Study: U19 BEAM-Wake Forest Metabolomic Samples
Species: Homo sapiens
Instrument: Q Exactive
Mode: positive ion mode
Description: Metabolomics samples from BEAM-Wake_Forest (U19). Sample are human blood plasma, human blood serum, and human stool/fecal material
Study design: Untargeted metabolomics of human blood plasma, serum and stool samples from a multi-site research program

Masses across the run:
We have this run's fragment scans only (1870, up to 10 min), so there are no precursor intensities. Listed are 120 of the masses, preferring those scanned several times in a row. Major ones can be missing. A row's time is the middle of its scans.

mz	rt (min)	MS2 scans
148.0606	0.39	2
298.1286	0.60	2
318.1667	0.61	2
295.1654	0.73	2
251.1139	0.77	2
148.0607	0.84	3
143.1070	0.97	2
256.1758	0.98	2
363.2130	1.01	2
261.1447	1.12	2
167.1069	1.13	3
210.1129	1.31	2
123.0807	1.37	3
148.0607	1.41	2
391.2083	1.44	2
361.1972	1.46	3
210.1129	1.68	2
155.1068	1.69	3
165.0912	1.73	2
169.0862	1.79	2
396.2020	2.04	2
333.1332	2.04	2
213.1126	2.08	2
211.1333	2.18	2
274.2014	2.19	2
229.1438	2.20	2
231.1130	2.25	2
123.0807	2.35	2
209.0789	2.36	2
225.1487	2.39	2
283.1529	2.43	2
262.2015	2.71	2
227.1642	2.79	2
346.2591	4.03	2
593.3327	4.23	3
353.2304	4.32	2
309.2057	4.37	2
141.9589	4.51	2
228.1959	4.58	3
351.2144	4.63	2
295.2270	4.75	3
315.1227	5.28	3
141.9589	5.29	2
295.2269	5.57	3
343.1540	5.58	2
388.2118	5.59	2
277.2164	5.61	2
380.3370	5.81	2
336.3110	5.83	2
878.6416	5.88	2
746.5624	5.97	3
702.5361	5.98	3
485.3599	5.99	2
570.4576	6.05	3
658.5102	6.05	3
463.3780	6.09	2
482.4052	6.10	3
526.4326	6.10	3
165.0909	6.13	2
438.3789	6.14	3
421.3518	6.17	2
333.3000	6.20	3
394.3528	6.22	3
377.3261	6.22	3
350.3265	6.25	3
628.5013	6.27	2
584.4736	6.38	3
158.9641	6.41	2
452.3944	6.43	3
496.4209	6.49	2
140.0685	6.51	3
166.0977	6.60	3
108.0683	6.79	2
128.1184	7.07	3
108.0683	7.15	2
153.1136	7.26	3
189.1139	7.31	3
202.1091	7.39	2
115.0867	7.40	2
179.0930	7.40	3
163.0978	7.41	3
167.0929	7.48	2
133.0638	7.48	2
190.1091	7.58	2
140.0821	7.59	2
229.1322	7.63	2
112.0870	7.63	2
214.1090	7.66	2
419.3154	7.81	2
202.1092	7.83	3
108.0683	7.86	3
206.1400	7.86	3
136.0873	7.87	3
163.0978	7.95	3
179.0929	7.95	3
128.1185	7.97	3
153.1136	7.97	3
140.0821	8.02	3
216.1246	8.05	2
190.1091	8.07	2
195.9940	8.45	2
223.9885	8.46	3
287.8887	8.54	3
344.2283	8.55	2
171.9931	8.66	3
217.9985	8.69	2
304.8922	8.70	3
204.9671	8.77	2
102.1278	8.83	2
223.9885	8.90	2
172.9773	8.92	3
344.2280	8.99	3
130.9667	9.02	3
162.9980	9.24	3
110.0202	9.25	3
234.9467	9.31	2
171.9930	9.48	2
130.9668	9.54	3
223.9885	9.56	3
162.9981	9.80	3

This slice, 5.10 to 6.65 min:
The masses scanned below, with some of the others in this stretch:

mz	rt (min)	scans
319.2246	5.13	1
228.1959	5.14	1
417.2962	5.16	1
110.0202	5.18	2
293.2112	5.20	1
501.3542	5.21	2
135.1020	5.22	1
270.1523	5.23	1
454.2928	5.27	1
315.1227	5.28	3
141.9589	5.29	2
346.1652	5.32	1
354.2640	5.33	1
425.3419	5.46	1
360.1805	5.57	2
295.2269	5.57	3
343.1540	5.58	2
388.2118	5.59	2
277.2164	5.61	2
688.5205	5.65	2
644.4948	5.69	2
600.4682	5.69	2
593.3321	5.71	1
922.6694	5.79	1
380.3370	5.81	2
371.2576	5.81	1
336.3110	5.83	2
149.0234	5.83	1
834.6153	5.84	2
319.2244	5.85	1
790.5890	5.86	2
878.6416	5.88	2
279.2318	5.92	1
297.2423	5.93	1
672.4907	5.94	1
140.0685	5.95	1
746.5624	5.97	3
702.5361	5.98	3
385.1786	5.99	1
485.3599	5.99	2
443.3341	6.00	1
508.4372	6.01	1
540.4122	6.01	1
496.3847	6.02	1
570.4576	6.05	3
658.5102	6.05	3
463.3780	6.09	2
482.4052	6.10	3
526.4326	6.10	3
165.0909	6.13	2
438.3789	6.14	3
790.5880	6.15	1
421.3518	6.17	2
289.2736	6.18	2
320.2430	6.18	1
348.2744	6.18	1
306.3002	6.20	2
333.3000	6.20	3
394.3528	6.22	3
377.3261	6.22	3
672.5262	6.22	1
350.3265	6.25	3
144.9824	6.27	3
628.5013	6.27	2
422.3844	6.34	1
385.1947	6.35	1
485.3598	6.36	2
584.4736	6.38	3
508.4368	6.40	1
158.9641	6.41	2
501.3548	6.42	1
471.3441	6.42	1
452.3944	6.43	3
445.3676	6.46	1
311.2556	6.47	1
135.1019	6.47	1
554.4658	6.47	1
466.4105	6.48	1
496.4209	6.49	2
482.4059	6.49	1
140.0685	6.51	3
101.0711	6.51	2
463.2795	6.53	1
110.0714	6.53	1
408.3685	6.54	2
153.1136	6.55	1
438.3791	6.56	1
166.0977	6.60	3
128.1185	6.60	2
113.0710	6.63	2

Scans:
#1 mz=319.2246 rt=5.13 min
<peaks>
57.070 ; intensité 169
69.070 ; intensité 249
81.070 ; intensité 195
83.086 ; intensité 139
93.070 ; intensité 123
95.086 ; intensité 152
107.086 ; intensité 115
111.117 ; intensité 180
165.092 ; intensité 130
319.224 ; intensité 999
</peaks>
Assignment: Ion formula C18H32NaO3+; adduct and structure open. Another ion of the same compound would help confirm this.

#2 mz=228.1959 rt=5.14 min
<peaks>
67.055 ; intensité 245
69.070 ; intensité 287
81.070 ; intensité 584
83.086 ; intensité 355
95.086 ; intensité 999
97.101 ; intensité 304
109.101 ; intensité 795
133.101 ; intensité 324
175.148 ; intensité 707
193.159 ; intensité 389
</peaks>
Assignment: Ion formula C13H26NO2+; adduct and structure open. Class: Fatty Acyls.

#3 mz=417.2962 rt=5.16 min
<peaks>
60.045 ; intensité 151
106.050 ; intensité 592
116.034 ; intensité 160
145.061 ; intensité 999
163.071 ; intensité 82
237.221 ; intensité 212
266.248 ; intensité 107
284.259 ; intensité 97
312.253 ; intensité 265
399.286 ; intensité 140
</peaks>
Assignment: Peaks explained: 312.253 C18H34NO3+, 237.221 C16H29O+, 145.061 C5H9N2O3+, 116.034 C4H6NO3+, 106.050 C3H8NO3+, 60.045 C2H6NO+. Ion C21H41N2O6+, likely [M+H]+ of C21H40N2O6; structure open. Class: Carboxylic acids and derivatives.
Chance of each structure for C21H40N2O6 [M+H]+: CCCCCCCCCCCCCC(O)CC(=O)NCC(=O)NC(CO)C(=O)O (in silico) 0.15 | CC(C)CCCCCCCCCCC(O)CC(=O)NCC(=O)NC(CO)C(=O)O (in silico) 0.06 | not listed 0.79

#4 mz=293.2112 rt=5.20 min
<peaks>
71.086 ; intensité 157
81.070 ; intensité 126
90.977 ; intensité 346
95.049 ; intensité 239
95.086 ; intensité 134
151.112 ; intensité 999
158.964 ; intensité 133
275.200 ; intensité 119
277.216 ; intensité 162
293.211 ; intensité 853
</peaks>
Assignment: Fragment formulas: 151.112 C10H15O+, 95.086 C7H11+, 95.049 C6H7O+, 71.086 C5H11+. Ion formula C18H29O3+; adduct and structure open.

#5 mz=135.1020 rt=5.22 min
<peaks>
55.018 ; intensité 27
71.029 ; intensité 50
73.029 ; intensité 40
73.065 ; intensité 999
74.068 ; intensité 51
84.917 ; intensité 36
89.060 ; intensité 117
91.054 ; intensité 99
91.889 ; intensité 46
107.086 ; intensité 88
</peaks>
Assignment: Fragments: 89.060 C4H9O2+, 73.065 C4H9O+, 73.029 C3H5O2+. Ion C6H15O3+, likely [M+H]+ of C6H14O3; structure open. Class: Organooxygen compounds.
Chance of each structure for C6H14O3 [M+H]+: 2-(2-Ethoxyethoxy)ethanol, CCOCCOCCO 0.62 | not listed 0.38

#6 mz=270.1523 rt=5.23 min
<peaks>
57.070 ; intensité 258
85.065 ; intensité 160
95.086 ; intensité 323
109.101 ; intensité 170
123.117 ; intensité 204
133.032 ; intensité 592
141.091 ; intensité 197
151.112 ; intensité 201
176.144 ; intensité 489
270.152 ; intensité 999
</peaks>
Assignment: Ion C14H24NO2S+, likely [M+H]+ of C14H23NO2S; structure open.

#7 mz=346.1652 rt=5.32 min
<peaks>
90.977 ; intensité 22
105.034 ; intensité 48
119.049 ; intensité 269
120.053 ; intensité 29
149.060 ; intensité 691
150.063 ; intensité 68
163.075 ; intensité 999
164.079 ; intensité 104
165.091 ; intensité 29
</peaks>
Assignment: Ion formula C19H24NO5+; adduct and structure open. Class: Benzene and substituted derivatives.

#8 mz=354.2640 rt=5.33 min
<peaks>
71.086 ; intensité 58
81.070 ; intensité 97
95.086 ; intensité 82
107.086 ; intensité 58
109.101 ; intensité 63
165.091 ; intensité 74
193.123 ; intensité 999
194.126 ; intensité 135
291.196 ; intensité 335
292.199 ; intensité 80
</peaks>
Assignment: Ion C20H36NO4+, likely [M+NH4]+ of C20H32O4; structure open.

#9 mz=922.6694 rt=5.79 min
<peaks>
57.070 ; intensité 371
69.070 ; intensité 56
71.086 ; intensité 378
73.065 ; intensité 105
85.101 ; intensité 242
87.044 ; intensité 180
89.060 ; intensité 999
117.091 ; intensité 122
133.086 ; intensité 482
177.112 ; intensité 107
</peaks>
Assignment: [M+NH4]+ of C45H92O17; a weak lead is CCCCCCCCCCCCCOCCOCCOCCOCCOCCOCCOCCOCCOCCOCCOCCOCCOCCOCCOCCOCCO or something close to it.
Chance of each structure for C45H92O17 [M+NH4]+: CCCCCCCCCCCCCOCCOCCOCCOCCOCCOCCOCCOCCOCCOCCOCCOCCOCCOCCOCCOCCO 0.33 | CC(C)CCCCCCCCCCOCCOCCOCCOCCOCCOCCOCCOCCOCCOCCOCCOCCOCCOCCOCCOCCO 0.09 | not listed 0.58

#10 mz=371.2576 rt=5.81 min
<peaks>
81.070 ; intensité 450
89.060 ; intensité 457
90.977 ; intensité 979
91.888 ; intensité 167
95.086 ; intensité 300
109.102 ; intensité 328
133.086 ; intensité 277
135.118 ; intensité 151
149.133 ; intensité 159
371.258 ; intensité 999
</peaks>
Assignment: Fragments: 109.102 C8H13+, 81.070 C6H9+. Ion formula probably C24H35O3+.

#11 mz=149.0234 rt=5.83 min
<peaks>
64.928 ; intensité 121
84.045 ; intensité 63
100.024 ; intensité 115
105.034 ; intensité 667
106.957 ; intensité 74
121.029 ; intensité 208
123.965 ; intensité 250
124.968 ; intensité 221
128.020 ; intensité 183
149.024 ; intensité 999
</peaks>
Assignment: Precursor loses CO to 121.029, CO2 to 105.034. Ion formula probably C8H5O3+.

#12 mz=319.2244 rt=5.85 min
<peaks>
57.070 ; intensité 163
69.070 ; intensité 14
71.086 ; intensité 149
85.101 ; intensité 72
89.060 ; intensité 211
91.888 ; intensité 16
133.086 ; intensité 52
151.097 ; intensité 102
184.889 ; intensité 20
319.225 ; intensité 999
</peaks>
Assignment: Ion formula probably C18H32NaO3+. A better scan would help confirm this.

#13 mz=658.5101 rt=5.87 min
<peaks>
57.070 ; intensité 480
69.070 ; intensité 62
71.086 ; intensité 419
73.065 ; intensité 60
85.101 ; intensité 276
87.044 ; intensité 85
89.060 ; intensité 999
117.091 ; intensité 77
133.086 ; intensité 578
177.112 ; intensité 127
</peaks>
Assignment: [M+NH4]+ of C33H68O11; a weak lead is C13-Alcohol-10-ethoxylate, CCCCCCCCCCCCCOCCOCCOCCOCCOCCOCCOCCOCCOCCOCCO or something close to it. Class: Organooxygen compounds.
Chance of each structure for C33H68O11 [M+NH4]+: C13-Alcohol-10-ethoxylate, CCCCCCCCCCCCCOCCOCCOCCOCCOCCOCCOCCOCCOCCOCCO 0.38 | CC(C)CCCCCCCCCCOCCOCCOCCOCCOCCOCCOCCOCCOCCOCCO 0.04 | not listed 0.58

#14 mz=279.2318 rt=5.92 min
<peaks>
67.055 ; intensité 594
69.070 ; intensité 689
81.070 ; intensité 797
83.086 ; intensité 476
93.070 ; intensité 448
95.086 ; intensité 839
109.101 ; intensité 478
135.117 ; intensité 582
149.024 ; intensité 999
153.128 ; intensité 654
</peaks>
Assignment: Ion formula C18H31O2+; adduct and structure open. Class: Fatty Acyls.

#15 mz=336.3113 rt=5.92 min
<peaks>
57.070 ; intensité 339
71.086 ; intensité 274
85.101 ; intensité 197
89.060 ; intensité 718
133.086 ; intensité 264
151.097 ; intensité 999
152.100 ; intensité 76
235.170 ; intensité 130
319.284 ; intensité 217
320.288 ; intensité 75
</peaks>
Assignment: Precursor loses NH3 to 319.284. Peaks explained: 319.284 C18H39O4+, 151.097 C6H15O4+, 85.101 C6H13+, 71.086 C5H11+, 57.070 C4H9+. Likely Triethylene Glycol Monododecyl Ether, CCCCCCCCCCCCOCCOCCOCCO or a close isomer (C18H38O4, [M+NH4]+). Class: Organooxygen compounds.

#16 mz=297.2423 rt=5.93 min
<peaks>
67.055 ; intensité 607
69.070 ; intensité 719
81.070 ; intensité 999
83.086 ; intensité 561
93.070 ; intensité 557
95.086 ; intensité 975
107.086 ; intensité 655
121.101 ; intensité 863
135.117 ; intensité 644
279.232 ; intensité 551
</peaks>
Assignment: Precursor loses H2O to 279.232. Tentatively the lipid FA 18:1;O2 (C18H34O4, [M+H-H2O]+).

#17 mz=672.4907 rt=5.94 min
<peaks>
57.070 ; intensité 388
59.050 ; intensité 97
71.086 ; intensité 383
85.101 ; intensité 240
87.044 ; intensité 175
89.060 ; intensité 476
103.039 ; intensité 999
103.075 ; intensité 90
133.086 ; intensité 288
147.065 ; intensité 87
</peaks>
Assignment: [M+NH4]+ of C33H66O12; a weak lead is CCCCCCCCCCCCCOCCOCCOCCOCCOCCOCCOCCOCCOCCOCC(=O)O or something close to it. Class: Carboxylic acids and derivatives.

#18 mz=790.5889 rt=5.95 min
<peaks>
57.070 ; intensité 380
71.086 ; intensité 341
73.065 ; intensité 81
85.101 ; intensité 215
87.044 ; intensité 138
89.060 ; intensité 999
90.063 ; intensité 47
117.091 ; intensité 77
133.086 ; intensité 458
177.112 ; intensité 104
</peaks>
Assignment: Fragments: 133.086 C6H13O3+, 89.060 C4H9O2+, 71.086 C5H11+, 57.070 C4H9+. Ion C39H84NO14+, likely [M+NH4]+ of C39H80O14; structure open. Class: Organooxygen compounds.
Chance of each structure for C39H80O14 [M+NH4]+: CCCCCCCCCCCCCOCCOCCOCCOCCOCCOCCOCCOCCOCCOCCOCCOCCOCCO 0.26 | CC(C)CCCCCCCCCCOCCOCCOCCOCCOCCOCCOCCOCCOCCOCCOCCOCCOCCO 0.05 | not listed 0.69

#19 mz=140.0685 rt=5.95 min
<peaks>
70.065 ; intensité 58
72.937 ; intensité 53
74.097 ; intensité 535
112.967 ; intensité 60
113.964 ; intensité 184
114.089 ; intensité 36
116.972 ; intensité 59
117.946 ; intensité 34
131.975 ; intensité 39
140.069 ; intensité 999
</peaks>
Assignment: Ion formula probably C5H11NNaO2+. This spectrum alone may not be enough to confirm it.

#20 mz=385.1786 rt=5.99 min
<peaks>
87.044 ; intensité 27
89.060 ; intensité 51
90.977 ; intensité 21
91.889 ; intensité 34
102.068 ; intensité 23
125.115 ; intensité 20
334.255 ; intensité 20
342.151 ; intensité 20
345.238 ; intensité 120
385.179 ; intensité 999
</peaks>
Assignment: Small ions: 89.060 C4H9O2+, 87.044 C4H7O2+. Often a marker: 89.060 (polyethylene glycol unit); isomers are possible.

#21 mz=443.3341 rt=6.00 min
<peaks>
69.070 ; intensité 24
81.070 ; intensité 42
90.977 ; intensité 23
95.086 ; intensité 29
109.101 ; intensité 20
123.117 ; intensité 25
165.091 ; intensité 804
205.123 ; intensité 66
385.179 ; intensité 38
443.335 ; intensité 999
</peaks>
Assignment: Ion C23H48NaO6+, likely [M+Na]+ of C23H48O6; structure open. Class: Organooxygen compounds. Another ion of the same compound would help confirm this.

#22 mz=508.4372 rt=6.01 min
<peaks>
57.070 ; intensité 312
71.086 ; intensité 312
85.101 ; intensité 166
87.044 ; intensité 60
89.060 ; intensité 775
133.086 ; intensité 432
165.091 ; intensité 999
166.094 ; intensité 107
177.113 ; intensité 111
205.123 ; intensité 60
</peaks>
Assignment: Assigned ions: 205.123 C13H17O2+, 165.091 C10H13O2+, 87.044 C4H7O2+, 85.101 C6H13+, 71.086 C5H11+, 57.070 C4H9+. Ion formula probably C31H58NO4+.

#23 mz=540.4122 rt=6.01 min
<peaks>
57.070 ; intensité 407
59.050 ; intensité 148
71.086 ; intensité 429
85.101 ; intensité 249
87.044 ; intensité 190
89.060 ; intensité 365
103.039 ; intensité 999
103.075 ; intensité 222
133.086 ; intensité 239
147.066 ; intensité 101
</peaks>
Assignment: [M+NH4]+ of C27H54O9; a weak lead is CCCCCCCCCCCCCOCCOCCOCCOCCOCCOCCOCC(=O)O or something close to it. Class: Carboxylic acids and derivatives.

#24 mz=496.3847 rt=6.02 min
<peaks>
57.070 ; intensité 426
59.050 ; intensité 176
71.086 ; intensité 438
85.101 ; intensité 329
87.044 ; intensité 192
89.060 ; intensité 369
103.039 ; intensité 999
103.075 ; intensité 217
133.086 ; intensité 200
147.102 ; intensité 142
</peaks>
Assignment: [M+NH4]+ of C25H50O8; a weak lead is CCCCCCCCCCCCCOCCOCCOCCOCCOCCOCC(=O)O or something close to it. Class: Carboxylic acids and derivatives.

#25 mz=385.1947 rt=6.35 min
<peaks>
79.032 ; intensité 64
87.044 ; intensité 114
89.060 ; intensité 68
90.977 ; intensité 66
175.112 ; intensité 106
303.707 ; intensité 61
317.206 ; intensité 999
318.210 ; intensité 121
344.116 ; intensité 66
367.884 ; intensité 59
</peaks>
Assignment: Small ions: 89.060 C4H9O2+, 87.044 C4H7O2+.

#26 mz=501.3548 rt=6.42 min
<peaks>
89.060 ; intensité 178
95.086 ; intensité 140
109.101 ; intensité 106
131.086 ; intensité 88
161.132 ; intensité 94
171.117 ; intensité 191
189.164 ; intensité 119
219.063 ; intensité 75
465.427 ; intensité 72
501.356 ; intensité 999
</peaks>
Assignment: Small ions: 171.117 C13H15+, 161.132 C12H17+, 109.101 C8H13+, 95.086 C7H11+, 89.060 C4H9O2+. Often a marker: 89.060 (polyethylene glycol unit); isomers are possible.

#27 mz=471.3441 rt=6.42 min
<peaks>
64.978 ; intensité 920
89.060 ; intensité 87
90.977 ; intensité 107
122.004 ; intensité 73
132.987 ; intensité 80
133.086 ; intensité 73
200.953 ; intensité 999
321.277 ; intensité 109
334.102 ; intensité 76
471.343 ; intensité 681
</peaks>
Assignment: Small ions: 133.086 C6H13O3+, 89.060 C4H9O2+.

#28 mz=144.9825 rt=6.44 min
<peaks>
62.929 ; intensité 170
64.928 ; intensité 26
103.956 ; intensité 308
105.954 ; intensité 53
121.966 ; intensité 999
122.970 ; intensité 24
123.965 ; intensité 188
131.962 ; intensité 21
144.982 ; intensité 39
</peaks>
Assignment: Likely inorganic or metal-containing ion.

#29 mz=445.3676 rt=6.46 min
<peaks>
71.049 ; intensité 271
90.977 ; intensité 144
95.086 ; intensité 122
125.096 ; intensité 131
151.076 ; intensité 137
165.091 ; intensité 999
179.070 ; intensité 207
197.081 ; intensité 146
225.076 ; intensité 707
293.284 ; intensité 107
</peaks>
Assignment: Ion C29H49O3+, likely [M+H]+ of C29H48O3; structure open. Class: Prenol lipids. A better scan would help confirm this.

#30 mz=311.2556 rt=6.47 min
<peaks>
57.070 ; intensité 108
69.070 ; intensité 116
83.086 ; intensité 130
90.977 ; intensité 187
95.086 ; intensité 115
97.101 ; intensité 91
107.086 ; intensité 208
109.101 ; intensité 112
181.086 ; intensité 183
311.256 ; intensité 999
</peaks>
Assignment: Ion C17H36NaO3+, likely [M+Na]+ of C17H36O3; structure open. Another ion of the same compound would help confirm this.

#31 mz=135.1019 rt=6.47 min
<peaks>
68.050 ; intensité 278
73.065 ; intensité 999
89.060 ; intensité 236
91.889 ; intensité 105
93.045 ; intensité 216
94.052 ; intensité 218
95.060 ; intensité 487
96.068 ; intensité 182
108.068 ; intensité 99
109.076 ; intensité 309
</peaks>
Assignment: Precursor loses C2H6O to 89.060. Likely 2-(2-Ethoxyethoxy)ethanol, CCOCCOCCO (C6H14O3, [M+H]+).

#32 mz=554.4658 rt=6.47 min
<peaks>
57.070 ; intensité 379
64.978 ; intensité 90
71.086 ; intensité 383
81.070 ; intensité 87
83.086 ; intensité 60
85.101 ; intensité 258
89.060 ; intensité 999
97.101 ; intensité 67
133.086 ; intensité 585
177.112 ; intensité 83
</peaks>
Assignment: Peaks explained: 85.101 C6H13+, 81.070 C6H9+, 71.086 C5H11+, 57.070 C4H9+. [M+NH4]+ of C29H60O8; a weak lead is CCCCCCCCCCCCCCCOCCOCCOCCOCCOCCOCCOCCO or something close to it. Class: Organooxygen compounds.

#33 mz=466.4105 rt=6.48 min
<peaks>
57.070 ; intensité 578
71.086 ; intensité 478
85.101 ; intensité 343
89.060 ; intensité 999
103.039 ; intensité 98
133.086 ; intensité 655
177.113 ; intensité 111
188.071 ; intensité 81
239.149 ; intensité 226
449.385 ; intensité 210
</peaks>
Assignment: Precursor loses NH3 to 449.385. [M+NH4]+ of C25H52O6; a weak lead is CCCCCCCCCCCCCCCOCCOCCOCCOCCOCCO or something close to it. Class: Organooxygen compounds.

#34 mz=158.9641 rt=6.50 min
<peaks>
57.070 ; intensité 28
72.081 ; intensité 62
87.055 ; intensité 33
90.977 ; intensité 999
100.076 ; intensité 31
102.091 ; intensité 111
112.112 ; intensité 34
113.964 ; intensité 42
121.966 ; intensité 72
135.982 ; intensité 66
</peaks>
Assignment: Likely salt cluster ion. A better scan would help confirm this.

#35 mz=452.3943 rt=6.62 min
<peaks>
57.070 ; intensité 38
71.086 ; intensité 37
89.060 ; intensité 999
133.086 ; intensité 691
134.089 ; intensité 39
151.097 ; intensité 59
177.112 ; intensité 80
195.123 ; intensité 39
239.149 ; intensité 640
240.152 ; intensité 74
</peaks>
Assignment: Likely CCCCCCCCCCCCCCOCCOCCOCCOCCOCCO or a close isomer (C24H50O6, [M+NH4]+). Class: Organooxygen compounds.

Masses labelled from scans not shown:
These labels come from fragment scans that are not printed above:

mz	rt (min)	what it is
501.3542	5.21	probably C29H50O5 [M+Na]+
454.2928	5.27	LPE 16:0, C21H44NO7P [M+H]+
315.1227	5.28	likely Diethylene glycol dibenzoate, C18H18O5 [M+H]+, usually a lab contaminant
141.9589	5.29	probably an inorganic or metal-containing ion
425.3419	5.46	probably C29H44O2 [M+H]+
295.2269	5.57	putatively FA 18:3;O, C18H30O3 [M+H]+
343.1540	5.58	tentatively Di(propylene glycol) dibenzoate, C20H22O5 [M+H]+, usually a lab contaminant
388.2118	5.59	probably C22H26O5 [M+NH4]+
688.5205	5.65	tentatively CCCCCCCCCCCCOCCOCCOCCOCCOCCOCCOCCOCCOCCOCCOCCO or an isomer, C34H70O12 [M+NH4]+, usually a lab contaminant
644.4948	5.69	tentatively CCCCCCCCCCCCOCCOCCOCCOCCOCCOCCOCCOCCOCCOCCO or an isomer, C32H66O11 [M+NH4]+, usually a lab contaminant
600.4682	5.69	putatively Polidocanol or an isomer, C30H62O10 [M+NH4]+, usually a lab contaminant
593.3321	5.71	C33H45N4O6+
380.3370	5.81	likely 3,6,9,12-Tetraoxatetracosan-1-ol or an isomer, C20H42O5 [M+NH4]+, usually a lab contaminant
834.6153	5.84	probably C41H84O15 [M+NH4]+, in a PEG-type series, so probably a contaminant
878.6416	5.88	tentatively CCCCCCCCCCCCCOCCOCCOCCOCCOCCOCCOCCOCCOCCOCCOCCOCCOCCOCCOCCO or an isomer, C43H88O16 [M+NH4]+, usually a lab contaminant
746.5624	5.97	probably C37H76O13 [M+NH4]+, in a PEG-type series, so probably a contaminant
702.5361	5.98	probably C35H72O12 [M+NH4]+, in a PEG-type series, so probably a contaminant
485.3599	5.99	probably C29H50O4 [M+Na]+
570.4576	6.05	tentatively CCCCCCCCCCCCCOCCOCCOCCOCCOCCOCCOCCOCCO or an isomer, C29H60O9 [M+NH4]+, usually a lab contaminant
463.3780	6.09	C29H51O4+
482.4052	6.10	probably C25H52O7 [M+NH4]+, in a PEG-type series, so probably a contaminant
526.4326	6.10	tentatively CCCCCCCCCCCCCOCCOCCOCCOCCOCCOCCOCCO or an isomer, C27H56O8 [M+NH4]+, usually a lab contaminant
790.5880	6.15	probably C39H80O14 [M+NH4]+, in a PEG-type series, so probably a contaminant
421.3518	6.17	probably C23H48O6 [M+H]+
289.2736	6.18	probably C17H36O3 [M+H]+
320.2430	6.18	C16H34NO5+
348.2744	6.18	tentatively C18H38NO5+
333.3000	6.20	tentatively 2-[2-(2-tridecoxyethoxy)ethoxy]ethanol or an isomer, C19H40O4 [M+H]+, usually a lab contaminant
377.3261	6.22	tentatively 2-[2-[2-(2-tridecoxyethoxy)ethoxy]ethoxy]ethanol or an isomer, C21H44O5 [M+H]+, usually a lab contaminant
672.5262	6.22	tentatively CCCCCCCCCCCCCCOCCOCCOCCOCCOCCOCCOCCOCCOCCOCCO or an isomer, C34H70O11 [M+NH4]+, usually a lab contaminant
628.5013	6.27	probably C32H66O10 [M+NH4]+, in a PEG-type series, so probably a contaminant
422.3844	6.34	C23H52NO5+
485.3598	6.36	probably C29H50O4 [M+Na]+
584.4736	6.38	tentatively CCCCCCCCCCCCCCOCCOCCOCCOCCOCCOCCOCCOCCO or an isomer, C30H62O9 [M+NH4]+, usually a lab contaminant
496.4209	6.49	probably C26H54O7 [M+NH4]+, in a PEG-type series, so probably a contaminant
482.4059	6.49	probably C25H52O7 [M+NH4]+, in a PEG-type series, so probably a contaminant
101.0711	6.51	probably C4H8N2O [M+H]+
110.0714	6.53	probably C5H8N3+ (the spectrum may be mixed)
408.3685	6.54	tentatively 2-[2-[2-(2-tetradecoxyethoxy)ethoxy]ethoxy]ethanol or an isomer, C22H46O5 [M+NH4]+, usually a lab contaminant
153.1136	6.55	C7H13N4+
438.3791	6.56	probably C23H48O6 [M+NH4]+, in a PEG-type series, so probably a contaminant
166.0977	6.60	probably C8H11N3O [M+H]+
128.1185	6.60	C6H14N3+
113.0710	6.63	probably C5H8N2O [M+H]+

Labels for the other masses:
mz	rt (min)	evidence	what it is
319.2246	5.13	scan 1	probably C18H32NaO3+
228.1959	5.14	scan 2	C13H26NO2+
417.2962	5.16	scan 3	probably C21H40N2O6 [M+H]+
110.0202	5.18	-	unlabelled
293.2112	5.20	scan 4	C18H29O3+
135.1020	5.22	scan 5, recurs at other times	probably C6H14O3 [M+H]+ (perhaps background, or a peak's tail)
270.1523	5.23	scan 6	probably C14H23NO2S [M+H]+
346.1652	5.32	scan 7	C19H24NO5+
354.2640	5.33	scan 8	probably C20H32O4 [M+NH4]+
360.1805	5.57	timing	probably [M+NH4]+ of the molecule that gives 343.1540 (tentatively Di(propylene glycol) dibenzoate), usually a lab contaminant
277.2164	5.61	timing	probably [M+H-H2O]+ of the molecule that gives 295.2269 (putatively FA 18:3;O)
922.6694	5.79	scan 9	tentatively CCCCCCCCCCCCCOCCOCCOCCOCCOCCOCCOCCOCCOCCOCCOCCOCCOCCOCCOCCOCCO or an isomer, C45H92O17 [M+NH4]+, usually a lab contaminant
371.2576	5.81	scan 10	tentatively C24H35O3+
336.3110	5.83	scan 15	likely Triethylene Glycol Monododecyl Ether or an isomer, C18H38O4 [M+NH4]+, usually a lab contaminant
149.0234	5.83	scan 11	tentatively C8H5O3+
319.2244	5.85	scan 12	tentatively C18H32NaO3+
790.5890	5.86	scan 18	probably C39H80O14 [M+NH4]+, in a PEG-type series, so probably a contaminant
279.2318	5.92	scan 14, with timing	probably [M+H-2H2O]+ of the molecule that gives 297.2423 (tentatively FA 18:1;O2)
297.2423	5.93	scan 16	tentatively FA 18:1;O2, C18H34O4 [M+H-H2O]+
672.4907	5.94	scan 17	tentatively CCCCCCCCCCCCCOCCOCCOCCOCCOCCOCCOCCOCCOCCOCC(=O)O or an isomer, C33H66O12 [M+NH4]+, usually a lab contaminant
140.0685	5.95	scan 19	tentatively C5H11NNaO2+
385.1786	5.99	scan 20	unlabelled
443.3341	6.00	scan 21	probably C23H48O6 [M+Na]+
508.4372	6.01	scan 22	tentatively C31H58NO4+
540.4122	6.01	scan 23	tentatively CCCCCCCCCCCCCOCCOCCOCCOCCOCCOCCOCC(=O)O or an isomer, C27H54O9 [M+NH4]+, usually a lab contaminant
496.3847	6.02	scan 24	tentatively CCCCCCCCCCCCCOCCOCCOCCOCCOCCOCC(=O)O or an isomer, C25H50O8 [M+NH4]+, usually a lab contaminant
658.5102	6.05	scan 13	tentatively C13-Alcohol-10-ethoxylate or an isomer, C33H68O11 [M+NH4]+, usually a lab contaminant
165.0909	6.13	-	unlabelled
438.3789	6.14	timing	probably [M+NH4]+ of the molecule that gives 421.3518 (C23H48O6)
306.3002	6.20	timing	probably [M+NH4]+ of the molecule that gives 289.2736 (C17H36O3)
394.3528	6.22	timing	probably [M+NH4]+ of the molecule that gives 377.3261 (C21H44O5), usually a lab contaminant
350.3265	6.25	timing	probably [M+NH4]+ of the molecule that gives 333.3000 (tentatively 2-[2-(2-tridecoxyethoxy)ethoxy]ethanol or an isomer), usually a lab contaminant
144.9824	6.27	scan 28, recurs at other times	probably an inorganic or metal-containing ion (perhaps background, or a peak's tail)
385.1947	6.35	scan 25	unlabelled
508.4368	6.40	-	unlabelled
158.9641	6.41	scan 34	probably a salt cluster ion
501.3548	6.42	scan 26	unlabelled
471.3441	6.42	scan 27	unlabelled
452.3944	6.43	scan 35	likely CCCCCCCCCCCCCCOCCOCCOCCOCCOCCO or an isomer, C24H50O6 [M+NH4]+, usually a lab contaminant
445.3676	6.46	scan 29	probably C29H48O3 [M+H]+
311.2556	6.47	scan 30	probably C17H36O3 [M+Na]+
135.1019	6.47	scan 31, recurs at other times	likely 2-(2-Ethoxyethoxy)ethanol, C6H14O3 [M+H]+, usually a lab contaminant (perhaps background, or a peak's tail)
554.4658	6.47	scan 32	tentatively CCCCCCCCCCCCCCCOCCOCCOCCOCCOCCOCCOCCO or an isomer, C29H60O8 [M+NH4]+, usually a lab contaminant
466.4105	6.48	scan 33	tentatively CCCCCCCCCCCCCCCOCCOCCOCCOCCOCCO or an isomer, C25H52O6 [M+NH4]+, usually a lab contaminant
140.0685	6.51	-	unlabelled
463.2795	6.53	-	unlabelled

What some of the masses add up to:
- At 5.57 min, 2 masses probably come from one molecule, putatively FA 18:3;O (C18H30O3): 295.2269 [M+H]+ and 277.2164 [M+H-H2O]+.
- At 5.58 min, 2 masses probably come from one molecule, tentatively Di(propylene glycol) dibenzoate (C20H22O5), usually a lab contaminant: 343.1540 [M+H]+ and 360.1805 [M+NH4]+.
- At 5.93 min, 2 masses probably come from one molecule, tentatively FA 18:1;O2 (C18H34O4): 297.2423 [M+H-H2O]+ and 279.2318 [M+H-2H2O]+.
- At 6.17 min, 2 masses probably come from one molecule, C23H48O6: 421.3518 [M+H]+ and 438.3789 [M+NH4]+.
- At 6.18 min, 2 masses probably come from one molecule, C17H36O3: 289.2736 [M+H]+ and 306.3002 [M+NH4]+.
- At 6.20 min, 2 masses probably come from one molecule, tentatively 2-[2-(2-tridecoxyethoxy)ethoxy]ethanol or an isomer (C19H40O4), usually a lab contaminant: 333.3000 [M+H]+ and 350.3265 [M+NH4]+.
- At 6.22 min, 2 masses probably come from one molecule, tentatively 2-[2-[2-(2-tridecoxyethoxy)ethoxy]ethoxy]ethanol or an isomer (C21H44O5), usually a lab contaminant: 377.3261 [M+H]+ and 394.3528 [M+NH4]+.